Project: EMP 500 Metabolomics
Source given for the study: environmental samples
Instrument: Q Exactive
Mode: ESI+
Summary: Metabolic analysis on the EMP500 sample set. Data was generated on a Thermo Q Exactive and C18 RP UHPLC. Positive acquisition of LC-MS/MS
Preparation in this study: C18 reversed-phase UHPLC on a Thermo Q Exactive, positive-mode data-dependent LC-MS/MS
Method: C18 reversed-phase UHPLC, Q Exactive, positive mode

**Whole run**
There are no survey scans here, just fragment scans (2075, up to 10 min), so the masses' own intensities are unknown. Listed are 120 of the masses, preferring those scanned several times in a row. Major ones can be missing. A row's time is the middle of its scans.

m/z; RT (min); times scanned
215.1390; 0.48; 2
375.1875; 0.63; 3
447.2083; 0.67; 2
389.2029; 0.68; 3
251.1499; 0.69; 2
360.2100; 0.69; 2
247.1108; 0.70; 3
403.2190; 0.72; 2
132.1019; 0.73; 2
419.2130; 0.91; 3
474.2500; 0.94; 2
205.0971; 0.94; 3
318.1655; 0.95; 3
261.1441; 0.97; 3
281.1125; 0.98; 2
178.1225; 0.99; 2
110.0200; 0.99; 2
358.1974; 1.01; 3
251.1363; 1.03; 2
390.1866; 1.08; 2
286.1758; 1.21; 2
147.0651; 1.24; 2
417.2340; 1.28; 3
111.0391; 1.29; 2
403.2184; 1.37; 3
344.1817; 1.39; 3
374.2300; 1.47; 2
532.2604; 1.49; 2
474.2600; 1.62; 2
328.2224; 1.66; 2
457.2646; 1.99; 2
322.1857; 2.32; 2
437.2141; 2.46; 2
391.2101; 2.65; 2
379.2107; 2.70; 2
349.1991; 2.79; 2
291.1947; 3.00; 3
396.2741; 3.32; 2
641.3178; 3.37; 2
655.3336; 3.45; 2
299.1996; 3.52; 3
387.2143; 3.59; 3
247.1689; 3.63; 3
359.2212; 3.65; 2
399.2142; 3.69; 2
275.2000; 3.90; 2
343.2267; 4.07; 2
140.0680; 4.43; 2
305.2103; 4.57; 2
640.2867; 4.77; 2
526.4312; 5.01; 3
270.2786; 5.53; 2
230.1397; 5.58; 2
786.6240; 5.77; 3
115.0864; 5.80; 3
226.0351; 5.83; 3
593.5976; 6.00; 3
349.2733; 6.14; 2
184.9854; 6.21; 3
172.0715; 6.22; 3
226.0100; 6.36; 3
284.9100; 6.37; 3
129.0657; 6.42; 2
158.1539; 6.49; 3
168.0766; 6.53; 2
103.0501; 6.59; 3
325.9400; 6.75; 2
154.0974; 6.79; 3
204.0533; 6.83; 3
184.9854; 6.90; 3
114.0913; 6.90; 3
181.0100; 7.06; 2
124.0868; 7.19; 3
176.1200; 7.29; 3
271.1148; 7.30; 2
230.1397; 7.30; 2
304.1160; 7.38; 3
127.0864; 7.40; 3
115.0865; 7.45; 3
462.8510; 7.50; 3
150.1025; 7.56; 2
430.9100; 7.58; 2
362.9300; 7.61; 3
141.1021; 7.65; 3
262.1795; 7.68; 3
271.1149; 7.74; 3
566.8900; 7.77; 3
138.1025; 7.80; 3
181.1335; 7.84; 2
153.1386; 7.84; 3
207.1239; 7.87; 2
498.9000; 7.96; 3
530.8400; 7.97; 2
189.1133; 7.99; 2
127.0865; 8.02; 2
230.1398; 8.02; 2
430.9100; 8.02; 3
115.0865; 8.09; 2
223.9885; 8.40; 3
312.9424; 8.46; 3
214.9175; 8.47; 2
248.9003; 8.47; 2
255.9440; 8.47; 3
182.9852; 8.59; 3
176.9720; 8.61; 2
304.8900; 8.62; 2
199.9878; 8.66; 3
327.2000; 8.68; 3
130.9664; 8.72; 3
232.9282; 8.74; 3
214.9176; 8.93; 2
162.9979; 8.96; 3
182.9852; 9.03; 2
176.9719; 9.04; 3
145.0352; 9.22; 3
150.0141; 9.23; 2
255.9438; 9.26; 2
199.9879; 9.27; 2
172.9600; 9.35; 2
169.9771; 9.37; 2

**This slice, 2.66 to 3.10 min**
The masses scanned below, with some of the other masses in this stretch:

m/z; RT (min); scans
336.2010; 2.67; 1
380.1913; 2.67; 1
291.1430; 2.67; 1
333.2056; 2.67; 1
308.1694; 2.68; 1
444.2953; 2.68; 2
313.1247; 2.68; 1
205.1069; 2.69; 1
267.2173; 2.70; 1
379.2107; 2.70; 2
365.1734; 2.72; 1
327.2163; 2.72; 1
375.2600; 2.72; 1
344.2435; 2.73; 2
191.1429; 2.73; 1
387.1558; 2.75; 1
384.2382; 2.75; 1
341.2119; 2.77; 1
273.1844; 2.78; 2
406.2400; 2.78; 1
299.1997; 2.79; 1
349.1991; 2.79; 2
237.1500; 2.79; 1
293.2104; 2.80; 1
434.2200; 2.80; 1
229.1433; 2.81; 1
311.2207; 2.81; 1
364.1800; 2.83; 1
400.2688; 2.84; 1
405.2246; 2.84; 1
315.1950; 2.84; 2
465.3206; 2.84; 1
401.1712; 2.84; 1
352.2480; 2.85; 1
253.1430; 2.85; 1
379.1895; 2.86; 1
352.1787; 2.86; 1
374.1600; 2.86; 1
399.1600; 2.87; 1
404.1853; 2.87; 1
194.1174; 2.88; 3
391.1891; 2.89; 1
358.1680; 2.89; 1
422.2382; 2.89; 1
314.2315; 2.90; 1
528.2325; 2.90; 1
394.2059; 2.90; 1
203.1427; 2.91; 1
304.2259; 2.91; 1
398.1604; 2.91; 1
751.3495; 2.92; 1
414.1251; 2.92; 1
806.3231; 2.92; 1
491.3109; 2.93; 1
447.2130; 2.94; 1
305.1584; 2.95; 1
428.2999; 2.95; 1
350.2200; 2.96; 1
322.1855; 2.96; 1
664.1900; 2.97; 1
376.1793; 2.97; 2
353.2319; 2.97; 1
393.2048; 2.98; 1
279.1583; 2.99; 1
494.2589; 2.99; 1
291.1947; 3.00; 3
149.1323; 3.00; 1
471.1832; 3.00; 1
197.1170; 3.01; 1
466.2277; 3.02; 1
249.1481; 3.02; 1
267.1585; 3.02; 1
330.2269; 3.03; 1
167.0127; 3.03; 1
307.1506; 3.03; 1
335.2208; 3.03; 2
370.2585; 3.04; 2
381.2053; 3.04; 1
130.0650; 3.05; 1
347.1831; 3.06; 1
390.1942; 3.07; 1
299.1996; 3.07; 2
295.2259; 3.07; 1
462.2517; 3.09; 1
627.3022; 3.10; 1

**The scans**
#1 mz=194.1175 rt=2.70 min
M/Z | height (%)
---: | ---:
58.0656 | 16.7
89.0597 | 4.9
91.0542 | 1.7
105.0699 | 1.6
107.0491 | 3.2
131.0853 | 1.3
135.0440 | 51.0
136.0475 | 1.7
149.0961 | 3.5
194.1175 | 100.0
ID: Ion C11H16NO2+, likely [M]+ of C11H16NO2; structure open. Estimated probability 0.86.
Assigned peaks:
194.1175 precursor
149.0961 C10H13O+ loss of CH3NO
135.0440 C8H7O2+ loss of C3H9N
107.0491 C7H7O+ loss of C4H9NO
58.0656 C3H8N+ loss of C8H8O2
Candidates for C11H16NO2 [M]+, with the chance of each:
(4-carboxyphenyl)methyl-trimethylazanium, C[N+](C)(C)Cc1ccc(C(=O)O)cc1: 57%
(3-carboxyphenyl)methyl-trimethylazanium, C[N+](C)(C)Cc1cccc(C(=O)O)c1: 6%
other: 37%

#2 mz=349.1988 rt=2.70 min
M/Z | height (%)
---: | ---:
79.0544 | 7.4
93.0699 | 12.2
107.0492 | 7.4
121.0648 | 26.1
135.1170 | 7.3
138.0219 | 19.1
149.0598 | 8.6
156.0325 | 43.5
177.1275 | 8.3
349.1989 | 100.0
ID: The ion is C20H29O5+. Estimated probability 1.00.
Assigned peaks:
349.1989 precursor
177.1275 C12H17O+ loss of C8H12O4
149.0598 C9H9O2+
135.1170 C10H15+
121.0648 C8H9O+
107.0492 C7H7O+
93.0699 C7H9+
79.0544 C6H7+

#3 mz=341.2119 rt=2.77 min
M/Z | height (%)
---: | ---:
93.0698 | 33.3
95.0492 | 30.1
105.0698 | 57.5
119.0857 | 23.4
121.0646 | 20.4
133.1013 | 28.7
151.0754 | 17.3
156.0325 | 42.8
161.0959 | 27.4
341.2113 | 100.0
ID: The ion is C22H29O3+. Estimated probability 1.00.
Assigned peaks:
341.2113 precursor
161.0959 C11H13O+ loss of C11H16O2
151.0754 C9H11O2+ loss of C13H18O
133.1013 C10H13+
121.0646 C8H9O+
119.0857 C9H11+
105.0698 C8H9+
95.0492 C6H7O+
93.0698 C7H9+

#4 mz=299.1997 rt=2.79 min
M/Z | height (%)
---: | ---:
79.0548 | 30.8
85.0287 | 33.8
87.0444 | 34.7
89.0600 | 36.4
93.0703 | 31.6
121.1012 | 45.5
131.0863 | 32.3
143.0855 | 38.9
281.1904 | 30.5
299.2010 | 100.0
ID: The ion is C20H27O2+. Estimated probability 1.00.
Assigned peaks:
299.2010 precursor
281.1904 C20H25O+ loss of H2O
143.0855 C11H11+ loss of C9H16O2
131.0863 C10H11+ loss of C10H16O2
121.1012 C9H13+ loss of C11H14O2
93.0703 C7H9+
87.0444 C4H7O2+
85.0287 C4H5O2+
79.0548 C6H7+

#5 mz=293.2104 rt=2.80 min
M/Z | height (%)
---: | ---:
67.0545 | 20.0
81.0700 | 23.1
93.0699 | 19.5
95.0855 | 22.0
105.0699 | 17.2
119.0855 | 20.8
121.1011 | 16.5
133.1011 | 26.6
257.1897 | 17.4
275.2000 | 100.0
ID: The ion is C18H29O3+. Estimated probability 0.99.
Assigned peaks:
275.2000 C18H27O2+ loss of H2O
257.1897 C18H25O+ loss of 2 H2O
133.1011 C10H13+ loss of C8H16O3
121.1011 C9H13+ loss of C9H16O3
119.0855 C9H11+ loss of C9H18O3
105.0699 C8H9+ loss of C10H20O3
95.0855 C7H11+ loss of C11H18O3
93.0699 C7H9+
81.0700 C6H9+
67.0545 C5H7+

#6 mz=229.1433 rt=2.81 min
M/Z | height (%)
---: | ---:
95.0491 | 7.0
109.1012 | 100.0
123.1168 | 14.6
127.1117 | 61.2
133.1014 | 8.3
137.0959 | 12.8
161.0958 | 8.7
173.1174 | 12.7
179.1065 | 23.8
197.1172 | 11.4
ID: Ion C12H21O4+, likely [M+H]+ of C12H20O4; structure open. Estimated probability 0.99. Class: Keto acids and derivatives.
Assigned peaks:
197.1172 C11H17O3+ loss of CH4O
179.1065 C11H15O2+
173.1174 C9H17O3+ loss of C3H4O
161.0958 C11H13O+
137.0959 C9H13O+ loss of C3H8O3
133.1014 C10H13+
127.1117 C8H15O+ loss of C4H6O3
123.1168 C9H15+ loss of C3H6O4
109.1012 C8H13+ loss of C4H8O4
95.0491 C6H7O+ loss of C6H14O3

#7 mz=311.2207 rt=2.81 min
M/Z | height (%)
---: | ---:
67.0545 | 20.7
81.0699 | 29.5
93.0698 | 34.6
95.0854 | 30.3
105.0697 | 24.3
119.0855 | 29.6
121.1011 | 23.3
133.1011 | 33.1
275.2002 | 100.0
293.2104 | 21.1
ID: The ion is C18H31O4+. Estimated probability 1.00. Class: Fatty Acyls.
Assigned peaks:
293.2104 C18H29O3+ loss of H2O
275.2002 C18H27O2+ loss of 2 H2O
133.1011 C10H13+ loss of C8H18O4
121.1011 C9H13+ loss of C9H18O4
119.0855 C9H11+ loss of C9H20O4
105.0697 C8H9+
95.0854 C7H11+
93.0698 C7H9+
81.0699 C6H9+
67.0545 C5H7+

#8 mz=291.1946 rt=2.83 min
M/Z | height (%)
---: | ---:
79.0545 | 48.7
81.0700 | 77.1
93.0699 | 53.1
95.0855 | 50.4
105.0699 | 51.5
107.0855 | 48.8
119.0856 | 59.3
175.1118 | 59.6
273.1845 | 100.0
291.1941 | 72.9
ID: The ion is C18H27O3+. Estimated probability 1.00.
Assigned peaks:
291.1941 precursor
273.1845 C18H25O2+ loss of H2O
175.1118 C12H15O+ loss of C6H12O2
119.0856 C9H11+ loss of C9H16O3
107.0855 C8H11+ loss of C10H16O3
105.0699 C8H9+ loss of C10H18O3
95.0855 C7H11+ loss of C11H16O3
93.0699 C7H9+ loss of C11H18O3
81.0700 C6H9+
79.0545 C6H7+

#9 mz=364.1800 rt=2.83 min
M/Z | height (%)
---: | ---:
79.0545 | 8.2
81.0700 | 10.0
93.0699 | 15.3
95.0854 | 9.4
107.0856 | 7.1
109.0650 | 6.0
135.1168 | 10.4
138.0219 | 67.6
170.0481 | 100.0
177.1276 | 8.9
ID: Candidate ion formulas, none certain: C16H30NO6S+, score 0.24. By mass alone: 135.1168 C10H15+, 109.0650 C7H9O+, 107.0856 C8H11+, 95.0854 C7H11+, 93.0699 C7H9+, 81.0700 C6H9+, 79.0545 C6H7+.

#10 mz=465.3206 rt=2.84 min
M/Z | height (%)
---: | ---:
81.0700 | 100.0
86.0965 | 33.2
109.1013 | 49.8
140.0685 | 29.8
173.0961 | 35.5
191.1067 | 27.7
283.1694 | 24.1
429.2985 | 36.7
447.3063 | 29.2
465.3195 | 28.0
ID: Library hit: Ponasterone A; C27H44O6; [M+H]+; CC(C)CCC(O)C(C)(O)C1CCC2(O)C3=CC(=O)C4CC(O)C(O)CC4(C)C3CCC12C. Belongs to Steroids and steroid derivatives.
Assigned peaks:
465.3195 precursor
429.2985 C27H41O4+ loss of 2 H2O
191.1067 C12H15O2+
173.0961 C12H13O+
109.1013 C8H13+
81.0700 C6H9+

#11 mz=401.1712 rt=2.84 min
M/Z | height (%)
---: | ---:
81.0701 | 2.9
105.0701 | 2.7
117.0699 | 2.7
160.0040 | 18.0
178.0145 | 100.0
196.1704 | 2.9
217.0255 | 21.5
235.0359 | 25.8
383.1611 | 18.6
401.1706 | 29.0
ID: Candidate ion formulas, none certain: C16H30N2NaO6S+, score 0.38. Neutral losses: H2O to 383.1611.

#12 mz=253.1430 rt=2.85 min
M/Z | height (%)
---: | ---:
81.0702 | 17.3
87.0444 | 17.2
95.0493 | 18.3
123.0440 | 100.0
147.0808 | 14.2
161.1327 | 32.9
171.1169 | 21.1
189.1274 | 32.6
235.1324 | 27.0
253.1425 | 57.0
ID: Ion C14H21O4+, likely [M+H]+ of C14H20O4; structure open. Estimated probability 0.80.
Assigned peaks:
253.1425 precursor
235.1324 C14H19O3+ loss of H2O
189.1274 C13H17O+ loss of CH2O2 + H2O
171.1169 C13H15+
161.1327 C12H17+ loss of C2H4O4
147.0808 C10H11O+ loss of C4H10O3
123.0440 C7H7O2+ loss of C7H14O2
95.0493 C6H7O+ loss of C8H14O3
87.0444 C4H7O2+ loss of C10H14O2
81.0702 C6H9+ loss of C8H12O4

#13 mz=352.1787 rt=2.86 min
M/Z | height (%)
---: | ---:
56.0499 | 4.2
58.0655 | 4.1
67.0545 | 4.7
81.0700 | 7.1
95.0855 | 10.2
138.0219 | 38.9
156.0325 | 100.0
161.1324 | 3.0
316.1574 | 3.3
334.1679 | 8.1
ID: Candidate ion formulas, none certain: C15H30NO6S+, score 0.88. If right, neutral C15H29NO6S, [M+H]+. Under C15H30NO6S+: peaks explained: 334.1679 C15H28NO5S+, 156.0325 C3H10NO4S+, 138.0219 C3H8NO3S+, 95.0855 C7H11+, 81.0700 C6H9+, 67.0545 C5H7+, 58.0655 C3H8N+, 56.0499 C3H6N+.

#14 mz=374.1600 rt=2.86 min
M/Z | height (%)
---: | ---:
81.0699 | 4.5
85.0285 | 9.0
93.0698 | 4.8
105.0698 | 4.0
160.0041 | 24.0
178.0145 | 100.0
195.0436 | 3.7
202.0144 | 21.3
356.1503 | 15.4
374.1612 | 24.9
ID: Candidate ion formulas, none certain: C15H29NNaO6S+, score 0.21. Neutral losses: H2O to 356.1503. By mass alone: 85.0285 C4H5O2+.

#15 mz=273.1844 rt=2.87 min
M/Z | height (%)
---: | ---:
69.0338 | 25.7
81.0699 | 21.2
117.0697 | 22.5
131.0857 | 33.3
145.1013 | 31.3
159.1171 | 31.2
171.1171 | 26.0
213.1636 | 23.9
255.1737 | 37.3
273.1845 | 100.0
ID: The ion is C18H25O2+. Estimated probability 1.00.
Assigned peaks:
273.1845 precursor
255.1737 C18H23O+ loss of H2O
213.1636 C16H21+ loss of C2H4O2
171.1171 C13H15+ loss of C5H10O2
159.1171 C12H15+ loss of C6H10O2
145.1013 C11H13+ loss of C7H12O2
131.0857 C10H11+ loss of C8H14O2
117.0697 C9H9+ loss of C9H16O2
81.0699 C6H9+ loss of C12H16O2
69.0338 C4H5O+

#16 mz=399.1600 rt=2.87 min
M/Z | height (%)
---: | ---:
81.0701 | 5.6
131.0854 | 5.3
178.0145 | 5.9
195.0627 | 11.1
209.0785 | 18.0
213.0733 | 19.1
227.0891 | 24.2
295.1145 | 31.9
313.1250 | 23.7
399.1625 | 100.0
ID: Ion C17H28NaO9+, likely [M+Na]+ of C17H28O9; structure open. Estimated probability 0.96. Class: Carboxylic acids and derivatives.
Assigned peaks:
399.1625 precursor
313.1250 C13H22NaO7+ loss of C4H6O2
295.1145 C13H20NaO6+ loss of C4H8O3
227.0891 C9H16NaO5+ loss of C8H12O4
213.0733 C8H14NaO5+ loss of C9H14O4
209.0785 C9H14NaO4+ loss of C8H14O5
195.0627 C8H12NaO4+
131.0854 C10H11+
81.0701 C6H9+
Candidates for C17H28O9 [M+Na]+, with the chance of each:
COC(=O)CC(C)OC(=O)CC(C)OC(=O)CC(C)OC(=O)CC(C)O (in silico): 10%
other: 90%

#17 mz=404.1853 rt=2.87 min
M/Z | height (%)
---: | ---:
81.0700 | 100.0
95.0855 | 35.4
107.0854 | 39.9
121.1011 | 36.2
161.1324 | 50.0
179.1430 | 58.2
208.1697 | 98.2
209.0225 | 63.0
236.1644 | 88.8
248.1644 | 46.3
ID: Candidate ion formulas, none certain: C22H27FNO5+, score 0.13. By mass alone: 161.1324 C12H17+, 121.1011 C9H13+, 107.0854 C8H11+, 95.0855 C7H11+, 81.0700 C6H9+.

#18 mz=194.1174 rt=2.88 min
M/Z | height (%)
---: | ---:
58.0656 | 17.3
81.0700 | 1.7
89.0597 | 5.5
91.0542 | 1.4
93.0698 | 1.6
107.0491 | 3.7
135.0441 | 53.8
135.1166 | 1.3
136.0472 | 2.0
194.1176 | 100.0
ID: Ion C11H16NO2+, likely [M]+ of C11H16NO2; structure open. Estimated probability 0.86.
Assigned peaks:
194.1176 precursor
135.0441 C8H7O2+ loss of C3H9N
107.0491 C7H7O+ loss of C4H9NO
58.0656 C3H8N+ loss of C8H8O2
Candidates for C11H16NO2 [M]+, with the chance of each:
(4-carboxyphenyl)methyl-trimethylazanium, C[N+](C)(C)Cc1ccc(C(=O)O)cc1: 57%
(3-carboxyphenyl)methyl-trimethylazanium, C[N+](C)(C)Cc1cccc(C(=O)O)c1: 6%
other: 37%

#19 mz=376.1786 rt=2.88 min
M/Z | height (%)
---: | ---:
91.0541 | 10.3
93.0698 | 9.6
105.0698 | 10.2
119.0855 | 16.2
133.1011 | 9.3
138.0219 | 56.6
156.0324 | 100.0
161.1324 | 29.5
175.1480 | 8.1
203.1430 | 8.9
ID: Candidate ion formulas, none certain: C17H30NO6S+, score 0.86. If right, neutral C17H29NO6S, [M+H]+. Under C17H30NO6S+: assigned product ions: 203.1430 C14H19O+, 175.1480 C13H19+, 161.1324 C12H17+, 156.0324 C3H10NO4S+, 138.0219 C3H8NO3S+, 133.1011 C10H13+, 119.0855 C9H11+, 105.0698 C8H9+, 93.0698 C7H9+, 91.0541 C7H7+.

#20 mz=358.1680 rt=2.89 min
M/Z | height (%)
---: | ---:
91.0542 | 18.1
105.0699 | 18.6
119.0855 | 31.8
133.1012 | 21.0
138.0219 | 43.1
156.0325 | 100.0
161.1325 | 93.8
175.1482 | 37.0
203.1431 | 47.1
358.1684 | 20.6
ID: Candidate ion formulas, none certain: C17H28NO5S+, score 0.87. Under C17H28NO5S+: assigned ions: 203.1431 C14H19O+, 175.1482 C13H19+, 161.1325 C12H17+, 156.0325 C3H10NO4S+, 138.0219 C3H8NO3S+, 133.1012 C10H13+, 119.0855 C9H11+, 105.0699 C8H9+, 91.0542 C7H7+.

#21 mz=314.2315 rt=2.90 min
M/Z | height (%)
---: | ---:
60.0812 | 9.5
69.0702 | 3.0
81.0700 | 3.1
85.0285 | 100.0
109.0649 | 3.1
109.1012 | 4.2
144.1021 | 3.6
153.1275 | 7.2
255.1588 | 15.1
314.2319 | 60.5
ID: Level 3: CAR 10:1 | C17H31NO4 | [M+H]+. The chain is known only by its carbons and double bonds.
Assigned peaks:
314.2319 precursor
255.1588 C14H23O4+ loss of C3H9N
153.1275 C10H17O+ loss of C7H15NO3
109.1012 C8H13+
85.0285 C4H5O2+
60.0812 C3H10N+

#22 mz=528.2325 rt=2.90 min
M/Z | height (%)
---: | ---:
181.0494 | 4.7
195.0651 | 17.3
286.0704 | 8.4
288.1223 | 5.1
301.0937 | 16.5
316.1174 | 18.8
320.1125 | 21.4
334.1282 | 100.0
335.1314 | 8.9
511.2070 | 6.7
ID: Candidate ion formulas, none certain: C27H34N3O8+, score 0.60. Under C27H34N3O8+: peaks explained: 511.2070 C27H31N2O8+, 334.1282 C17H20NO6+, 320.1125 C16H18NO6+, 316.1174 C17H18NO5+, 288.1223 C16H18NO4+, 286.0704 C15H12NO5+, 195.0651 C10H11O4+, 181.0494 C9H9O4+.

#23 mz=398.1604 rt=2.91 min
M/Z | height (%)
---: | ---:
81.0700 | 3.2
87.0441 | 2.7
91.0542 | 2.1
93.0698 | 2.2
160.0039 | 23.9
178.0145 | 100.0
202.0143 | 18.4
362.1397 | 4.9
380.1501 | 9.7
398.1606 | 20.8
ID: Candidate ion formulas, none certain: C17H29NNaO6S+, score 0.19.

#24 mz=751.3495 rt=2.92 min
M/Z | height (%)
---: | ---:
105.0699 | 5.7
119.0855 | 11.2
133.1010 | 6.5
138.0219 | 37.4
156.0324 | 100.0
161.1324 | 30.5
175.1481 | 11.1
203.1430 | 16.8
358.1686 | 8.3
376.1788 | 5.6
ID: By mass alone: 161.1324 C12H17+, 133.1010 C10H13+, 119.0855 C9H11+, 105.0699 C8H9+.

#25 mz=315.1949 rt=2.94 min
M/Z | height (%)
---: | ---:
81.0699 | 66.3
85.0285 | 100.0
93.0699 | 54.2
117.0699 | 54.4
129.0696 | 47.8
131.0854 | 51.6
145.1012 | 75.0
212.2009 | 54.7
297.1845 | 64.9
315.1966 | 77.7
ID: The ion is C20H27O3+. Estimated probability 1.00.
Assigned peaks:
315.1966 precursor
297.1845 C20H25O2+ loss of H2O
145.1012 C11H13+ loss of C9H14O3
131.0854 C10H11+ loss of C10H16O3
129.0696 C10H9+ loss of C10H18O3
117.0699 C9H9+ loss of C11H18O3
93.0699 C7H9+
85.0285 C4H5O2+
81.0699 C6H9+

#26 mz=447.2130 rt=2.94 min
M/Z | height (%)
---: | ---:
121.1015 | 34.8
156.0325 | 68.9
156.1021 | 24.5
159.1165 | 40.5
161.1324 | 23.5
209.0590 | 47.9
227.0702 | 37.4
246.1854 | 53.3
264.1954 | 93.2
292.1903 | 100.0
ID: Candidate ion formulas, none certain: C23H31N2O7+, score 0.45. By mass alone: 161.1324 C12H17+, 159.1165 C12H15+, 156.1021 C8H14NO2+, 121.1015 C9H13+.

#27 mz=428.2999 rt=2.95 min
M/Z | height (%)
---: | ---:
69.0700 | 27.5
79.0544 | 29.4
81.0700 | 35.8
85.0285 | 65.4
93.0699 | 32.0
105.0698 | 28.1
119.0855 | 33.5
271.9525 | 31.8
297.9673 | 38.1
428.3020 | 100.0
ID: Lipid: CAR 16:2;O2 (C23H41NO6, [M+H]+).
Assigned peaks:
428.3020 precursor
119.0855 C9H11+
105.0698 C8H9+
93.0699 C7H9+
85.0285 C4H5O2+
81.0700 C6H9+
79.0544 C6H7+
69.0700 C5H9+

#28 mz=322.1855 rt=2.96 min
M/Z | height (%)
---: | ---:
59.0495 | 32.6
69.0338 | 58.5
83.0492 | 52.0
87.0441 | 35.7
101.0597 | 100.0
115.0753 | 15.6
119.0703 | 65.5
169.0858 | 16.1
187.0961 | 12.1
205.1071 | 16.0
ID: Ion C14H28NO7+, likely [M+NH4]+ of C14H24O7; structure open. Estimated probability 0.99. Class: Carboxylic acids and derivatives.
Assigned peaks:
205.1071 C9H17O5+ loss of C5H11NO2
187.0961 C9H15O4+ loss of C5H13NO3
169.0858 C9H13O3+
119.0703 C5H11O3+
115.0753 C6H11O2+
101.0597 C5H9O2+
87.0441 C4H7O2+
83.0492 C5H7O+
69.0338 C4H5O+
59.0495 C3H7O+
Candidates for C14H24O7 [M+NH4]+, with the chance of each:
COC(=O)CC(C)OC(=O)CC(C)OC(=O)CC(C)OC: 14%
CCC(CC(=O)OC(C)CC(=O)OC)OC(=O)CC(C)O (in silico): 3%
other: 83%

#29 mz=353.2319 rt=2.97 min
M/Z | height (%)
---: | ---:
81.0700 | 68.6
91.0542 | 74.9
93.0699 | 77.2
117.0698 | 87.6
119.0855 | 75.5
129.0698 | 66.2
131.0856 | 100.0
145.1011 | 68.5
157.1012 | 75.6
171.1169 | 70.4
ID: Ion C20H33O5+, likely [M+H]+ of C20H32O5; structure open. Estimated probability 0.96.
Assigned peaks:
171.1169 C13H15+
157.1012 C12H13+
145.1011 C11H13+
131.0856 C10H11+
129.0698 C10H9+
119.0855 C9H11+
117.0698 C9H9+
93.0699 C7H9+
91.0542 C7H7+
81.0700 C6H9+

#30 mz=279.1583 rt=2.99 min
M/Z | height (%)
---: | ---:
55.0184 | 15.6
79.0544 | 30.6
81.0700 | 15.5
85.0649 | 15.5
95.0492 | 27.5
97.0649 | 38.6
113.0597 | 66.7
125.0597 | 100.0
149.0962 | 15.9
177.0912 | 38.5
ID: Ion C16H23O4+, likely [M+H]+ of C16H22O4; structure open. Estimated probability 0.86.
Assigned peaks:
177.0912 C11H13O2+ loss of C5H10O2
149.0962 C10H13O+ loss of C6H10O3
125.0597 C7H9O2+ loss of C9H14O2
113.0597 C6H9O2+ loss of C10H14O2
97.0649 C6H9O+ loss of C10H14O3
95.0492 C6H7O+ loss of C10H16O3
85.0649 C5H9O+ loss of C11H14O3
81.0700 C6H9+ loss of C10H14O4
79.0544 C6H7+
55.0184 C3H3O+
Candidates for C16H22O4 [M+H]+, with the chance of each:
C1=CC2OCCCC2OC1C1C=CC2OCCCC2O1: 8%
other: 92%

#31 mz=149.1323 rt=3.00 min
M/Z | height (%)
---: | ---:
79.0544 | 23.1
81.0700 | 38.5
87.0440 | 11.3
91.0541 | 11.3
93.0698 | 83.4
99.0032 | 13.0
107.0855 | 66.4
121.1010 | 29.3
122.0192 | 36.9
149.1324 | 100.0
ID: The ion is C11H17+. Possibly formed in the source. Estimated probability 1.00.
Assigned peaks:
149.1324 precursor
121.1010 C9H13+ loss of C2H4
107.0855 C8H11+ loss of C3H6
93.0698 C7H9+ loss of C4H8
91.0541 C7H7+ loss of C4H10
81.0700 C6H9+ loss of C5H8
79.0544 C6H7+ loss of C5H10

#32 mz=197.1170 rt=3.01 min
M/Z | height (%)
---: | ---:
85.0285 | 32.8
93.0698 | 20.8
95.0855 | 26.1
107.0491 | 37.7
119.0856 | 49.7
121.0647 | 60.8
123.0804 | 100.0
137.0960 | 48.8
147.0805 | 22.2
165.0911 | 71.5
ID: The ion is C11H17O3+. Estimated probability 1.00.
Assigned peaks:
165.0911 C10H13O2+ loss of CH4O
147.0805 C10H11O+
137.0960 C9H13O+ loss of C2H4O2
123.0804 C8H11O+ loss of C3H6O2
121.0647 C8H9O+ loss of C3H8O2
119.0856 C9H11+ loss of C2H6O3
107.0491 C7H7O+ loss of C4H10O2
95.0855 C7H11+ loss of C4H6O3
93.0698 C7H9+ loss of C4H8O3
85.0285 C4H5O2+ loss of C7H12O

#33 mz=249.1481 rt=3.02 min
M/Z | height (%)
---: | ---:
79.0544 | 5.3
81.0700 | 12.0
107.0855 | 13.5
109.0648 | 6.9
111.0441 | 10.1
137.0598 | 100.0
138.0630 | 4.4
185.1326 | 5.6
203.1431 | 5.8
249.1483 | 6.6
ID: The ion is C15H21O3+. Estimated probability 1.00.
Assigned peaks:
249.1483 precursor
203.1431 C14H19O+ loss of CH2O2
185.1326 C14H17+ loss of CH2O2 + H2O
137.0598 C8H9O2+ loss of C7H12O
111.0441 C6H7O2+ loss of C9H14O
109.0648 C7H9O+ loss of C8H12O2
107.0855 C8H11+ loss of C7H10O3
81.0700 C6H9+ loss of C9H12O3
79.0544 C6H7+ loss of C9H14O3

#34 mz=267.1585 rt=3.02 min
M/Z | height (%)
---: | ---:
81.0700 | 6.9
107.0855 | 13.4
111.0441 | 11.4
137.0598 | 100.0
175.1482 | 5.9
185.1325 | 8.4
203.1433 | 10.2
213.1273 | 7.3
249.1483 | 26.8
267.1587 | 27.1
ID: The ion is C15H23O4+. Estimated probability 1.00.
Assigned peaks:
267.1587 precursor
249.1483 C15H21O3+ loss of H2O
213.1273 C15H17O+ loss of 3 H2O
203.1433 C14H19O+ loss of CH2O2 + H2O
185.1325 C14H17+
175.1482 C13H19+ loss of C2H4O4
137.0598 C8H9O2+ loss of C7H14O2
111.0441 C6H7O2+ loss of C9H16O2
107.0855 C8H11+ loss of C7H12O4
81.0700 C6H9+ loss of C9H14O4

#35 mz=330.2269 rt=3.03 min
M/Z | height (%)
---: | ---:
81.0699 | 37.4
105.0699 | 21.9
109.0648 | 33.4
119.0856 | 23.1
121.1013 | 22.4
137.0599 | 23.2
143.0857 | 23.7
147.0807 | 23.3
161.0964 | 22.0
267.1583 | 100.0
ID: Ion C17H32NO5+, likely [M+NH4]+ of C17H28O5; structure open. Estimated probability 0.90.
Assigned peaks:
267.1583 C15H23O4+
161.0964 C11H13O+
147.0807 C10H11O+
143.0857 C11H11+
137.0599 C8H9O2+
121.1013 C9H13+
119.0856 C9H11+
109.0648 C7H9O+
105.0699 C8H9+
81.0699 C6H9+

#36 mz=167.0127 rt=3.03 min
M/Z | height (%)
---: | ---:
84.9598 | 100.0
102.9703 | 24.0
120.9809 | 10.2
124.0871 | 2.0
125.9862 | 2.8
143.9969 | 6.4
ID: Likely inorganic or metal-containing ion. Estimated probability 0.80.

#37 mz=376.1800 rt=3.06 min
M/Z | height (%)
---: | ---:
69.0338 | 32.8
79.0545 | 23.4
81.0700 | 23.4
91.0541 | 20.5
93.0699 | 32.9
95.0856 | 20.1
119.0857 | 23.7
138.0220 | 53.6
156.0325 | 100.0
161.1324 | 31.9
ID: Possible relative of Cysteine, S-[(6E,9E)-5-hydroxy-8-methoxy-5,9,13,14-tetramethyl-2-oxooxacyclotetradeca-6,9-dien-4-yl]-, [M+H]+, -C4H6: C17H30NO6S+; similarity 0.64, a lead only. Candidate ion formulas, none certain: C17H30NO6S+, score 0.16. By mass alone: 161.1324 C12H17+, 119.0857 C9H11+, 95.0856 C7H11+, 93.0699 C7H9+, 91.0541 C7H7+, 81.0700 C6H9+, 79.0545 C6H7+, 69.0338 C4H5O+. Commonly read as 91.0541 (benzyl or tropylium), though other structures fit.

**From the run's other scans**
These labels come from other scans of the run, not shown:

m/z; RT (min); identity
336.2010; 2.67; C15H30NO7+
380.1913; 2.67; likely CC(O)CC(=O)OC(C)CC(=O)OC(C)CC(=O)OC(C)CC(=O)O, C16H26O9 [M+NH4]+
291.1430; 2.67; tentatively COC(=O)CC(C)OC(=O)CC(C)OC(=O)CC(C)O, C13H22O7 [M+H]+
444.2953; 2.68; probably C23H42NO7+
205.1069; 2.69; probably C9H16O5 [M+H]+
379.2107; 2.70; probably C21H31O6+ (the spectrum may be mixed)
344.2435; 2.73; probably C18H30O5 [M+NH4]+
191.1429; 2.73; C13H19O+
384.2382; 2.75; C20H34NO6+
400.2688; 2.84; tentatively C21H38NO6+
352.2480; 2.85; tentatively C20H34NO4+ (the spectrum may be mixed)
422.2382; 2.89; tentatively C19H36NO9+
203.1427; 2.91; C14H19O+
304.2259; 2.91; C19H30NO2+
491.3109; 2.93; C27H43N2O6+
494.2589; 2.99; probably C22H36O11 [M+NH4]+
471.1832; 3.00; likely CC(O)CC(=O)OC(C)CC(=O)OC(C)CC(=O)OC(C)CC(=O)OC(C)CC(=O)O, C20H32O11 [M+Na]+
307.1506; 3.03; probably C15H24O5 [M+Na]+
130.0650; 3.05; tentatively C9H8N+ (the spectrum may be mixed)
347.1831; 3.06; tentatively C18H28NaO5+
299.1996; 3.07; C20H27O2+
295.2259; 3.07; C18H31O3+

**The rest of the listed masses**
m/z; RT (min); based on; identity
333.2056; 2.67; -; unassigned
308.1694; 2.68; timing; probably [M+NH4]+ of the molecule that gives 291.1430 (tentatively COC(=O)CC(C)OC(=O)CC(C)OC(=O)CC(C)O)
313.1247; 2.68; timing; probably [M+Na]+ of the molecule that gives 291.1430 (tentatively COC(=O)CC(C)OC(=O)CC(C)OC(=O)CC(C)O)
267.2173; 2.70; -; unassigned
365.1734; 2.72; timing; probably [M+K]+ of the molecule that gives 344.2435 (C18H30O5)
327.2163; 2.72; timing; probably [M+H]+ of the molecule that gives 344.2435 (C18H30O5)
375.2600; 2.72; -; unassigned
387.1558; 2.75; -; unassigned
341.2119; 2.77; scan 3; C22H29O3+
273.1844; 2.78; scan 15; C18H25O2+
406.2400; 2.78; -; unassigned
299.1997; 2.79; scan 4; C20H27O2+
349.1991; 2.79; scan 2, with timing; C20H29O5+, though it may just be [M+Na]+ of the molecule that gives 344.2435 (C18H30O5)
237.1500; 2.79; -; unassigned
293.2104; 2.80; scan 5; C18H29O3+
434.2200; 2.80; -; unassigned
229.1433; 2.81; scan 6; probably C12H20O4 [M+H]+
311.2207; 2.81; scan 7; C18H31O4+
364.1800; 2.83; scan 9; unassigned
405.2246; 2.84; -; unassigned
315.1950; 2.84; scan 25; C20H27O3+
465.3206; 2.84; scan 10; putatively Ponasterone A, C27H44O6 [M+H]+
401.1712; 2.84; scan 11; unassigned
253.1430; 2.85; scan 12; probably C14H20O4 [M+H]+
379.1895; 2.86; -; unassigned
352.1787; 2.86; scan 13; unassigned
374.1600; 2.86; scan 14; unassigned
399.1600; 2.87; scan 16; probably C17H28O9 [M+Na]+
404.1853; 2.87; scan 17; unassigned
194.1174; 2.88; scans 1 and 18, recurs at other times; probably C11H16NO2 [M]+ (perhaps background, or a peak's tail)
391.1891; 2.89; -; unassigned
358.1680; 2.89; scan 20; unassigned
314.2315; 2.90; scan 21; CAR 10:1, C17H31NO4 [M+H]+
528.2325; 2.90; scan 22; unassigned
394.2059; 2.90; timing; probably [M+NH4]+ of the molecule that gives 399.1600 (C17H28O9)
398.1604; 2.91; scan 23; unassigned
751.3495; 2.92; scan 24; unassigned
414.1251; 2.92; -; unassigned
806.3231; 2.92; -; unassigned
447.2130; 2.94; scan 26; unassigned
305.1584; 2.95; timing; probably [M+H]+ of the molecule that gives 322.1855 (C14H24O7)
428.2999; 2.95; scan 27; CAR 16:2;O2, C23H41NO6 [M+H]+
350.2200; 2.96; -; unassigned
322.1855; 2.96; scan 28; probably C14H24O7 [M+NH4]+
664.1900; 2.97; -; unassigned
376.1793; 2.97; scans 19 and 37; unassigned
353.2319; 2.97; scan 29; probably C20H32O5 [M+H]+
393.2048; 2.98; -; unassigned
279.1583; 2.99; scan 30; probably C16H22O4 [M+H]+
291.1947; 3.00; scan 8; C18H27O3+
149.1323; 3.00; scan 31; C11H17+
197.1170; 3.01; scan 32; C11H17O3+
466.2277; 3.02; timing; probably [M+NH4]+ of the molecule that gives 471.1832 (C20H32O11)
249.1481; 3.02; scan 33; C15H21O3+
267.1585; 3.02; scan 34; C15H23O4+
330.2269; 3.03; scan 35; probably C17H28O5 [M+NH4]+
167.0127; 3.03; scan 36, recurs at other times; probably an inorganic or metal-containing ion (perhaps background, or a peak's tail)
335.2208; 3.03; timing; probably [M+H-H2O]+ of the molecule that gives 353.2319 (C20H32O5)
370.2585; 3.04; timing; probably [M+NH4]+ of the molecule that gives 353.2319 (C20H32O5)
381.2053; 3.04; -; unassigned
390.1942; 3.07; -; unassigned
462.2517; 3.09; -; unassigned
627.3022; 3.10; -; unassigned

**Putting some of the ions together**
- At 2.67 min, 3 masses probably come from one molecule, tentatively COC(=O)CC(C)OC(=O)CC(C)OC(=O)CC(C)O (C13H22O7): 291.1430 [M+H]+, 313.1247 [M+Na]+ and 308.1694 [M+NH4]+.
- At 2.73 min, 3 masses probably come from one molecule, C18H30O5: 344.2435 [M+NH4]+, 327.2163 [M+H]+ and 365.1734 [M+K]+.
- At 2.87 min, 2 masses probably come from one molecule, C17H28O9: 399.1600 [M+Na]+ and 394.2059 [M+NH4]+.
- At 2.96 min, 2 masses probably come from one molecule, C14H24O7: 322.1855 [M+NH4]+ and 305.1584 [M+H]+.
- At 2.97 min, 3 masses probably come from one molecule, C20H32O5: 353.2319 [M+H]+, 370.2585 [M+NH4]+ and 335.2208 [M+H-H2O]+.
- At 3.00 min, 2 masses probably come from one molecule, likely CC(O)CC(=O)OC(C)CC(=O)OC(C)CC(=O)OC(C)CC(=O)OC(C)CC(=O)O (C20H32O11): 471.1832 [M+Na]+ and 466.2277 [M+NH4]+.